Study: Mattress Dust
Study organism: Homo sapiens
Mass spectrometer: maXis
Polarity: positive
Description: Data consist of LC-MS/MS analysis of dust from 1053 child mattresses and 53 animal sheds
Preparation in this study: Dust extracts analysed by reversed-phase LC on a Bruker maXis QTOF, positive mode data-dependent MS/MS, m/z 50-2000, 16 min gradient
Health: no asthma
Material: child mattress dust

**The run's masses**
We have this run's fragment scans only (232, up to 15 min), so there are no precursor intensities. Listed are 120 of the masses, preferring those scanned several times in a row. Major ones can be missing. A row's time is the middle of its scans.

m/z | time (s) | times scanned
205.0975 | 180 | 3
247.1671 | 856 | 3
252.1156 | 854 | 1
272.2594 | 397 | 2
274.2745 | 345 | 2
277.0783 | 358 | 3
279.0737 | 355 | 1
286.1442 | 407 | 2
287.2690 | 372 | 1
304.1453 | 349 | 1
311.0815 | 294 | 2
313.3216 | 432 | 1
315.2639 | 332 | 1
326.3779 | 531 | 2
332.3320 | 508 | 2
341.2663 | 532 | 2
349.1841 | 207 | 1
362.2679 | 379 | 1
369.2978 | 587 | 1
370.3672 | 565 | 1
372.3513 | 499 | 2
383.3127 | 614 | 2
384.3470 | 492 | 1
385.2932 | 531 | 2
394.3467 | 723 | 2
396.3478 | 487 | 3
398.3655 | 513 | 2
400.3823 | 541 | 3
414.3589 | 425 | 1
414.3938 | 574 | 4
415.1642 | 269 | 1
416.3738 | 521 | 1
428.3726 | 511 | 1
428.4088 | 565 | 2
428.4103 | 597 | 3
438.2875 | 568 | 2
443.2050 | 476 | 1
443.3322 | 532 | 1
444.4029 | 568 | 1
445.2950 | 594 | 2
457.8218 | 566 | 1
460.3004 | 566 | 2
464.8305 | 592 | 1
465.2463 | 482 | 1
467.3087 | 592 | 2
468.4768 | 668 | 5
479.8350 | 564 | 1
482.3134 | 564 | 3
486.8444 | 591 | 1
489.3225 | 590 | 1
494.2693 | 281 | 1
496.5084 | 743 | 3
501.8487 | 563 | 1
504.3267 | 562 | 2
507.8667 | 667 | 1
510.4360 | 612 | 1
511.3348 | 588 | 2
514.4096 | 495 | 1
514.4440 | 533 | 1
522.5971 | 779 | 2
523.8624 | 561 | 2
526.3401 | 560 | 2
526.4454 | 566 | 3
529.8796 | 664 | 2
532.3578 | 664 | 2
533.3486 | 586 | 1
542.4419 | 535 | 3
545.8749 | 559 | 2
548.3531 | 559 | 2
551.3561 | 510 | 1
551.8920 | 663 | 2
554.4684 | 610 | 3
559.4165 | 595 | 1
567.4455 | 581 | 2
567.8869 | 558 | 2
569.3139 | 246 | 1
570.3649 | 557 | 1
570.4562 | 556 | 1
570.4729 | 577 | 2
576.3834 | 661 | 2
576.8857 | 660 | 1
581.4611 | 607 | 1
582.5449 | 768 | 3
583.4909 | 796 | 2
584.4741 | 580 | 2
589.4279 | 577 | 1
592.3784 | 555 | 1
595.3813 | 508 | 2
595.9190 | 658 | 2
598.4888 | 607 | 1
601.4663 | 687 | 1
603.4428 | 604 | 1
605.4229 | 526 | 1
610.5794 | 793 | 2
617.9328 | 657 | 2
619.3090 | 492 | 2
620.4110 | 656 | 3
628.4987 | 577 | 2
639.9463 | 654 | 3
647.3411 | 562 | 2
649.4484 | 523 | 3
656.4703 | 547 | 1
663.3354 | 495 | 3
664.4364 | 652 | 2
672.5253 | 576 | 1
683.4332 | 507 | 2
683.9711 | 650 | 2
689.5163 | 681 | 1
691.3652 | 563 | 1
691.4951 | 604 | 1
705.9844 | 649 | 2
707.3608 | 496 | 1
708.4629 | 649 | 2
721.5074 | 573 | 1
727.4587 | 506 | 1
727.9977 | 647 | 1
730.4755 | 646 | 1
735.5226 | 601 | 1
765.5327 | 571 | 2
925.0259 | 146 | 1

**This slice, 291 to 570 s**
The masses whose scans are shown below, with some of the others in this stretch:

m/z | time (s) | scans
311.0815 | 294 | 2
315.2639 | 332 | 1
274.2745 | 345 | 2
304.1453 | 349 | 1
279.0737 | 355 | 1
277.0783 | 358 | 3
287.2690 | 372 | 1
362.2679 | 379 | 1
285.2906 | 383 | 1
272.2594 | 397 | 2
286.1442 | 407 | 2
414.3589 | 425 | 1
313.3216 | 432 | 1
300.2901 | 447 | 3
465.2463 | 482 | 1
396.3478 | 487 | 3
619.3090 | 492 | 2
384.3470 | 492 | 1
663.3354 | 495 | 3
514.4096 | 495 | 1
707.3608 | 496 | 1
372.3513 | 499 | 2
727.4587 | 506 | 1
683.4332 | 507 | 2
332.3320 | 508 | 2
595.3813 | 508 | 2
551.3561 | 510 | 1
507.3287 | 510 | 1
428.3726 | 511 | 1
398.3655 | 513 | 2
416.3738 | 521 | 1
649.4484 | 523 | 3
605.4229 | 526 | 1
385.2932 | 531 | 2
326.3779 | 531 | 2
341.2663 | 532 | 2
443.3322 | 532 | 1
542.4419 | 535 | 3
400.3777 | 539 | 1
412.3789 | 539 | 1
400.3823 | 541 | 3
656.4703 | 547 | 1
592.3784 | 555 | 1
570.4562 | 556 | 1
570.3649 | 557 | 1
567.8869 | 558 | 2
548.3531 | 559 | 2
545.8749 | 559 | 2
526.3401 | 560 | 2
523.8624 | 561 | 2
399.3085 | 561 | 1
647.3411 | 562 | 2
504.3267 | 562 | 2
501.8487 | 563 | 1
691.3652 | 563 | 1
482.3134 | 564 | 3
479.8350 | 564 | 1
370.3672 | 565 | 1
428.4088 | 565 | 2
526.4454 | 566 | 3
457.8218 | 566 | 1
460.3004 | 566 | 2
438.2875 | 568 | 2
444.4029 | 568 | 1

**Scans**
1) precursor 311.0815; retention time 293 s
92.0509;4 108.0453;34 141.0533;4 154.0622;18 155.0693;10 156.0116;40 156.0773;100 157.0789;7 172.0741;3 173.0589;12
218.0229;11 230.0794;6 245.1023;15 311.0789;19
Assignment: Likely Sulfadimethoxine, COc1cc(NS(=O)(=O)c2ccc(N)cc2)nc(OC)n1 (C12H14N4O4S, [M+H]+). (p = 0.78). Likely class: Benzene and substituted derivatives.
Peaks:
  108.0453 C6H6NO+
  155.0693 C8H11O3+ (C4H4N4OS lost)
  156.0116 C6H6NO2S+ (piece *S(=O)(=O)c1ccc(N)cc1)
  156.0773 C6H10N3O2+ (piece *Nc1cc(OC)nc(OC)n1)
  218.0229 C6H8N3O4S+ (piece *S(=O)(=O)Nc1cc(OC)nc(OC)n1)
  245.1023 C12H13N4O2+ (H2O2S lost)
  311.0789 precursor
Structure candidates for C12H14N4O4S [M+H]+, most likely first:
  0.78 Sulfadimethoxine, COc1cc(NS(=O)(=O)c2ccc(N)cc2)nc(OC)n1
  0.09 sulphamoprine, COc1cc(OC)nc(NS(=O)(=O)c2ccc(N)cc2)n1
  0.05 Sulfadoxine, COc1ncnc(NS(=O)(=O)c2ccc(N)cc2)c1OC
  0.08 other

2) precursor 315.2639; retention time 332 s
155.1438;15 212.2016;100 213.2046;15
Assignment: Tentatively 2-[3-(decanoylamino)propyl-dimethylazaniumyl]acetate, CCCCCCCCCC(=O)NCCC[N+](C)(C)CC(=O)[O-] (C17H34N2O3, [M+H]+). (p = 0.54).
Peaks:
  155.1438 C10H19O+ (C7H16N2O2 lost)
  212.2016 C13H26NO+ (C4H9NO2 lost)
Structure candidates for C17H34N2O3 [M+H]+, most likely first:
  0.54 2-[3-(decanoylamino)propyl-dimethylazaniumyl]acetate, CCCCCCCCCC(=O)NCCC[N+](C)(C)CC(=O)[O-]
  0.46 other

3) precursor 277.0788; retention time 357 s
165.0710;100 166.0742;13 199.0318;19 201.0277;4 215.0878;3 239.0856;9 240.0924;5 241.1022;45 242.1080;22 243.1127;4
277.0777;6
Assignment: Likely (2-Chlorophenyl)diphenylmethanol, OC(c1ccccc1)(c1ccccc1)c1ccccc1Cl (C19H15ClO, [M+H-H2O]+). (p = 0.76).
Peaks:
  165.0710 C13H9+ (C6H5Cl lost)
  199.0318 C13H8Cl+ (C6H6 lost)
  241.1022 C19H13+ (HCl lost)
  277.0777 precursor
Structure candidates for C19H15ClO [M+H-H2O]+, most likely first:
  0.76 (2-Chlorophenyl)diphenylmethanol, OC(c1ccccc1)(c1ccccc1)c1ccccc1Cl
  0.24 other

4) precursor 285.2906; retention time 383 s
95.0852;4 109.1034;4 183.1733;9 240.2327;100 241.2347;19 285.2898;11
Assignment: [M+H]+ of C17H36N2O; probably N-[3-(Dimethylamino)propyl]dodecanamide, CCCCCCCCCCCC(=O)NCCCN(C)C or a near isomer. (p = 0.90).
Peaks:
  95.0852 C7H11+
  183.1733 C12H23O+ (C5H14N2 lost)
  240.2327 C15H30NO+ (C2H7N lost)
  285.2898 precursor

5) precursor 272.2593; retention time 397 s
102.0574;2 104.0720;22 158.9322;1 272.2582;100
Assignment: Tentative composition C16H34NO2+. (p = 0.90).
Peaks:
  104.0720 C4H10NO2+ (C12H24 lost)
  272.2582 precursor
Structure candidates for C16H33NO2 [M+H]+, most likely first:
  0.14 2-(Dodecyldimethylammonio)acetate, CCCCCCCCCCCC[N+](C)(C)CC(=O)[O-]
  0.86 other

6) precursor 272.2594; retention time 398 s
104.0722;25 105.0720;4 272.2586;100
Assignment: Ion formula C16H34NO2+; adduct and structure open. (p = 1.00).
Peaks:
  104.0722 C4H10NO2+ (C12H24 lost)
  272.2586 precursor

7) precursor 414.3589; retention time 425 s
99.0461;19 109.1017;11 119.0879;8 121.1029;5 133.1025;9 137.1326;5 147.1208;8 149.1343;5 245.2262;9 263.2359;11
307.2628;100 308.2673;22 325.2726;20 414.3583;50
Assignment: Tentative composition C24H48NO4+. Some main peaks are unassigned, so the spectrum may be mixed.

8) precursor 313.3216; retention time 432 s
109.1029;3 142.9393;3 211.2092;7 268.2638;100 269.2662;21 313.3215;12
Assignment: [M+H]+ of C19H40N2O; probably N-[3-(dimethylamino)propyl]tetradecanamide, CCCCCCCCCCCCCC(=O)NCCCN(C)C or a near isomer. (p = 0.81). Likely class: Fatty Acyls.
Peaks:
  268.2638 C17H34NO+ (C2H7N lost)
  313.3215 precursor

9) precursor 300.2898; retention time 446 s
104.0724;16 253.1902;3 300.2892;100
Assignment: Ion formula C18H38NO2+; adduct and structure open. This scan alone may not settle the call. (p = 0.97).
Peaks:
  104.0724 C4H10NO2+ (C14H28 lost)
  300.2892 precursor
Structure candidates, most likely first:
  0.05 3-dehydro-sphinganine, CCCCCCCCCCCCCCCC(=O)C(N)CO as [M+H]+
  0.03 carboxymethyl-dimethyl-tetradecylazanium, CCCCCCCCCCCCCC[N+](C)(C)CC(=O)O as [M]+
  0.92 other

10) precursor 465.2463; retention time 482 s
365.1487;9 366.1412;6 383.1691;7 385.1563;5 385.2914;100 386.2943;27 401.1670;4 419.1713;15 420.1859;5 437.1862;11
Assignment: [M+Na]+ of C20H42O8S; a weak lead is CCCCCCCCCCCCOCCOCCOCCOCCOS(=O)(=O)O or something close to it. (p = 0.65).
Peaks:
  385.2914 C20H42NaO5+ (SO3 lost)

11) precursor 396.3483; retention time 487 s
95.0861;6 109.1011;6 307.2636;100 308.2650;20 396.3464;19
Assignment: Tentative composition C24H46NO3+. (p = 0.63).
Peaks:
  95.0861 C7H11+
  109.1011 C8H13+
  307.2636 C20H35O2+ (C4H11NO lost)
  396.3464 precursor
Structure candidates for C24H46NO3 [M]+, most likely first:
  0.16 CCCCCC=CCC=CCCCCCCCC(=O)OCC[N+](C)(C)CCO (in silico)
  0.84 other

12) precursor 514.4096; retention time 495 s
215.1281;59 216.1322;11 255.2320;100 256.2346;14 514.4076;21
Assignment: Tentative composition C29H56NO6+. (p = 0.74).
Peaks:
  215.1281 C11H19O4+
  255.2320 C16H31O2+
  514.4076 precursor

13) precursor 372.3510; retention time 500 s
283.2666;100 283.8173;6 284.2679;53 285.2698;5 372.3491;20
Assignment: Ion formula C22H46NO3+; adduct and structure open. Some main peaks are unassigned, so the spectrum may be mixed.

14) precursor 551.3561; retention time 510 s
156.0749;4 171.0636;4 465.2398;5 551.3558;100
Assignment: Tentative composition C31H51O8+. This scan alone may not settle the call.

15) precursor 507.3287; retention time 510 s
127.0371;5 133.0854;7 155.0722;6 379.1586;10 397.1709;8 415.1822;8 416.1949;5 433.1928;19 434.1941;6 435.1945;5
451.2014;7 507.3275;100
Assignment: Tentative composition C29H47O7+. This scan alone may not settle the call.

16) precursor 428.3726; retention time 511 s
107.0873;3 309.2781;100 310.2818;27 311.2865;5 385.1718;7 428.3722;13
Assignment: [M]+ of C25H50NO4; a weak lead is CCCCCCCCC=CCCCCCCCC(=O)OCC[N+](C)(CCO)CCO or something close to it. (p = 0.59).
Peaks:
  309.2781 C20H37O2+ (C5H13NO2 lost)
  428.3722 precursor

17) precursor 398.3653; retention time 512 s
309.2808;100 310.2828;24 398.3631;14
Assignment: [M]+ of C24H48NO3; a weak lead is CCCCCCCCC=CCCCCCCCC(=O)OCC[N+](C)(C)CCO or something close to it. (p = 0.58). Likely class: Fatty Acyls.
Peaks:
  309.2808 C20H37O2+ (C4H11NO lost)
  398.3631 precursor

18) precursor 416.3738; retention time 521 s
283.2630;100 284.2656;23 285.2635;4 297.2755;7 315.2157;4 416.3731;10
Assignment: Tentative composition C24H50NO4+. (p = 0.71).
Peaks:
  283.2630 C18H35O2+ (C6H15NO2 lost)
  297.2755 C19H37O2+ (C5H13NO2 lost)
  416.3731 precursor

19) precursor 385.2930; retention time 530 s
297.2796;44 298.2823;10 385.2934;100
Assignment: Ranked ion formulas (unconfirmed): C22H41O5+ 0.17.

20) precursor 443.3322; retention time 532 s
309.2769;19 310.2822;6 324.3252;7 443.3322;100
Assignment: Likely formula C23H48O6 ([M+Na]+, ion C23H48NaO6+). This ion alone may not settle the call. (p = 0.78)

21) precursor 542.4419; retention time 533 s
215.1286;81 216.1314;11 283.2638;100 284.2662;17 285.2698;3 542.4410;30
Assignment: Tentative composition C31H60NO6+. (p = 0.67).
Peaks:
  215.1286 C11H19O4+
  283.2638 C18H35O2+
  542.4410 precursor
Structure candidates for C31H60NO6 [M]+, most likely first:
  0.15 CCCCCCCCCCCCCCCC(=O)OCC[N+](C)(C)CCOC(=O)CCCCCCCC(=O)O (in silico)
  0.85 other

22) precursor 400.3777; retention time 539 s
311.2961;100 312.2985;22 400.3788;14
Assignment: [M]+ of C24H50NO3; a weak lead is 2-hydroxyethyl-dimethyl-(2-octadecanoyloxyethyl)azanium, CCCCCCCCCCCCCCCCCC(=O)OCC[N+](C)(C)CCO or something close to it. (p = 0.59).
Peaks:
  311.2961 C20H39O2+ (C4H11NO lost)
  400.3788 precursor

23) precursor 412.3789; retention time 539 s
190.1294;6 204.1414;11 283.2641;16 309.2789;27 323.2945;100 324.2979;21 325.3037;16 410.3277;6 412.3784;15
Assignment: Tentative composition C25H50NO3+. This scan alone may not settle the call. (p = 0.69).
Peaks:
  283.2641 C18H35O2+ (C7H15NO lost)
  309.2789 C20H37O2+ (C5H13NO lost)
  323.2945 C21H39O2+ (C4H11NO lost)
  412.3784 precursor
Structure candidates for C25H50NO3 [M]+, most likely first:
  0.15 2-(4-methylmorpholin-4-ium-4-yl)ethyl octadecanoate, CCCCCCCCCCCCCCCCCC(=O)OCC[N+]1(C)CCOCC1
  0.85 other

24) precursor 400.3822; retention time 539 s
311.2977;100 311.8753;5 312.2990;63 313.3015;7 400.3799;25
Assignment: [M]+ of C24H50NO3; a weak lead is 2-hydroxyethyl-dimethyl-(2-octadecanoyloxyethyl)azanium, CCCCCCCCCCCCCCCCCC(=O)OCC[N+](C)(C)CCO or something close to it. (p = 0.59).
Peaks:
  311.2977 C20H39O2+ (C4H11NO lost)
  400.3799 precursor

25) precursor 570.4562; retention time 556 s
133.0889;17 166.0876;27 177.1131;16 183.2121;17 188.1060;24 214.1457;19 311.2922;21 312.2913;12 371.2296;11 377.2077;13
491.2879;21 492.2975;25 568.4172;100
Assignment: Ion formula C29H64NO9+; adduct and structure open. (p = 0.97). Likely class: Organooxygen compounds. This scan alone may not settle the call.
Peaks:
  166.0876 C9H12NO2+
  177.1131 C8H17O4+
  183.2121 C13H27+
  188.1060 C12H14NO+
  214.1457 C11H20NO3+
  311.2922 C20H39O2+
  312.2913 C19H38NO2+
  371.2296 C16H35O9+ (C13H29N lost)

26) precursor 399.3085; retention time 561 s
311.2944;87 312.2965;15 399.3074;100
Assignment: [M+Na]+ of C21H44O5; a weak lead is 2-[2-[2-(2-tridecan-7-yloxyethoxy)ethoxy]ethoxy]ethanol, CCCCCCC(CCCCCC)OCCOCCOCCOCCO or something close to it. (p = 0.51). Likely class: Organooxygen compounds. This ion alone may not settle the call.
Peaks:
  311.2944 C20H39O2+
  399.3074 precursor

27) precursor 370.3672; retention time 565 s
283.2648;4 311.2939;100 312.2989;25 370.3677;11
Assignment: [M]+ of C23H48NO2; probably Choline stearate, CCCCCCCCCCCCCCCCCC(=O)OCC[N+](C)(C)C or a near isomer. (p = 0.80). Likely class: Organonitrogen compounds.
Peaks:
  283.2648 C18H35O2+ (C5H13N lost)
  311.2939 C20H39O2+ (C3H9N lost)
  370.3677 precursor

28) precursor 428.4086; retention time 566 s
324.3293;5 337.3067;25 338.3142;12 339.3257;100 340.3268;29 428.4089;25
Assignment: Likely formula C26H54NO3 ([M]+, ion C26H54NO3+). (p = 0.80).
Peaks:
  324.3293 C21H42NO+ (C5H12O2 lost)
  339.3257 C22H43O2+ (C4H11NO lost)
  428.4089 precursor
Structure candidates for C26H54NO3 [M]+, most likely first:
  0.17 CCCCCCCCCCCCCCCCCCCC(=O)OCC[N+](C)(C)CCO (in silico)
  0.83 other

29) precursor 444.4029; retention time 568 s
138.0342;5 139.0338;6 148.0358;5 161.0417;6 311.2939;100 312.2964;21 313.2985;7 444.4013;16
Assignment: Tentative composition C26H54NO4+. (p = 0.68).
Peaks:
  311.2939 C20H39O2+ (C6H15NO2 lost)
  444.4013 precursor
Structure candidates for C26H54NO4 [M]+, most likely first:
  0.11 CCCCCCCCCCCCCCCCCC(=O)OCC[N+](C)(C)CCOCCO (in silico)
  0.89 other

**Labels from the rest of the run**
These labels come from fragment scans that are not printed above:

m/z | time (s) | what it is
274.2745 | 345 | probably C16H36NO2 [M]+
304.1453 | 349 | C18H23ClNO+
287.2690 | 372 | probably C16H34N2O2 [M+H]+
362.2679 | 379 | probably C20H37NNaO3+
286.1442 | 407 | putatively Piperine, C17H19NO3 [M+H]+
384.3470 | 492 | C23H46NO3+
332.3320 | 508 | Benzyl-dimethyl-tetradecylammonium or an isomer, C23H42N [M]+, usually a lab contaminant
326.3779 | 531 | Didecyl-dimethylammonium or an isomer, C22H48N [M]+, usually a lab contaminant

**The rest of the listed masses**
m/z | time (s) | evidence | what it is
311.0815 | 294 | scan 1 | likely Sulfadimethoxine, C12H14N4O4S [M+H]+, often an added standard
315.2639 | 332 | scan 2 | tentatively 2-[3-(decanoylamino)propyl-dimethylazaniumyl]acetate, C17H34N2O3 [M+H]+, usually a lab contaminant
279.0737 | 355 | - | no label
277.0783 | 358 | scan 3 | likely (2-Chlorophenyl)diphenylmethanol, C19H15ClO [M+H-H2O]+
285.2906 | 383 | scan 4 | likely N-[3-(Dimethylamino)propyl]dodecanamide or an isomer, C17H36N2O [M+H]+, usually a lab contaminant
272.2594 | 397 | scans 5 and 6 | tentatively C16H34NO2+
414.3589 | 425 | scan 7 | tentatively C24H48NO4+ (the spectrum may be mixed)
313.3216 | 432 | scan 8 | likely N-[3-(dimethylamino)propyl]tetradecanamide or an isomer, C19H40N2O [M+H]+, usually a lab contaminant
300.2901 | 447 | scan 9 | probably C18H38NO2+
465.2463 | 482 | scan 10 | tentatively CCCCCCCCCCCCOCCOCCOCCOCCOS(=O)(=O)O or an isomer, C20H42O8S [M+Na]+, usually a lab contaminant
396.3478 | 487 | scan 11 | tentatively C24H46NO3+
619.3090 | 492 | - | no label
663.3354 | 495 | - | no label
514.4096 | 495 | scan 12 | tentatively C29H56NO6+
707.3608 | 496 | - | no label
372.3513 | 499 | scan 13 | probably C22H46NO3+ (the spectrum may be mixed)
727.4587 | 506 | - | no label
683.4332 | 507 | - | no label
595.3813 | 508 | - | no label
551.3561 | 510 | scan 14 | tentatively C31H51O8+
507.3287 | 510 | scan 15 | tentatively C29H47O7+
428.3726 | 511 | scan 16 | tentatively CCCCCCCCC=CCCCCCCCC(=O)OCC[N+](C)(CCO)CCO or an isomer, C25H50NO4 [M]+, usually a lab contaminant
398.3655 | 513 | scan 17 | tentatively CCCCCCCCC=CCCCCCCCC(=O)OCC[N+](C)(C)CCO or an isomer, C24H48NO3 [M]+, usually a lab contaminant
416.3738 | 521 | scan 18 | tentatively C24H50NO4+
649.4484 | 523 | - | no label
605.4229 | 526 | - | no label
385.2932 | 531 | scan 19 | no label
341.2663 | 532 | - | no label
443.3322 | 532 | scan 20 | probably C23H48O6 [M+Na]+
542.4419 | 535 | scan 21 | tentatively C31H60NO6+
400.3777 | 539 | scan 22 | tentatively 2-hydroxyethyl-dimethyl-(2-octadecanoyloxyethyl)azanium or an isomer, C24H50NO3 [M]+, usually a lab contaminant
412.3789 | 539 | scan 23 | tentatively C25H50NO3+
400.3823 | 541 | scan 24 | tentatively 2-hydroxyethyl-dimethyl-(2-octadecanoyloxyethyl)azanium or an isomer, C24H50NO3 [M]+, usually a lab contaminant
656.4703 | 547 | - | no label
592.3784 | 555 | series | likely an ethoxylated polymer, in a series with steps of C2H4O
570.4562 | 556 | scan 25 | probably C29H64NO9+
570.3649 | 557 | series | likely an ethoxylated polymer, in a series with steps of C2H4O
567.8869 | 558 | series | likely an ethoxylated polymer, in a series with steps of C2H4O
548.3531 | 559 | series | likely an ethoxylated polymer, in a series with steps of C2H4O
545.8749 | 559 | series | likely an ethoxylated polymer, in a series with steps of C2H4O
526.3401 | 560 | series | likely an ethoxylated polymer, in a series with steps of C2H4O
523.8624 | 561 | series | likely an ethoxylated polymer, in a series with steps of C2H4O
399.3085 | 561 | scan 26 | tentatively 2-[2-[2-(2-tridecan-7-yloxyethoxy)ethoxy]ethoxy]ethanol or an isomer, C21H44O5 [M+Na]+, usually a lab contaminant
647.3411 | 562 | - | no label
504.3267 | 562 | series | likely an ethoxylated polymer, in a series with steps of C2H4O
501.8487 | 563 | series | likely an ethoxylated polymer, in a series with steps of C2H4O
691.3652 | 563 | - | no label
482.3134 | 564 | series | likely an ethoxylated polymer, in a series with steps of C2H4O
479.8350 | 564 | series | likely an ethoxylated polymer, in a series with steps of C2H4O
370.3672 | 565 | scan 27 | likely Choline stearate or an isomer, C23H48NO2 [M]+
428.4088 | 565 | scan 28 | probably C26H54NO3 [M]+
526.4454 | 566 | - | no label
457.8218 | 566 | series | likely an ethoxylated polymer, in a series with steps of C2H4O
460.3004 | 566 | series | likely an ethoxylated polymer, in a series with steps of C2H4O
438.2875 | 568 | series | likely an ethoxylated polymer, in a series with steps of C2H4O
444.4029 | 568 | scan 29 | tentatively C26H54NO4+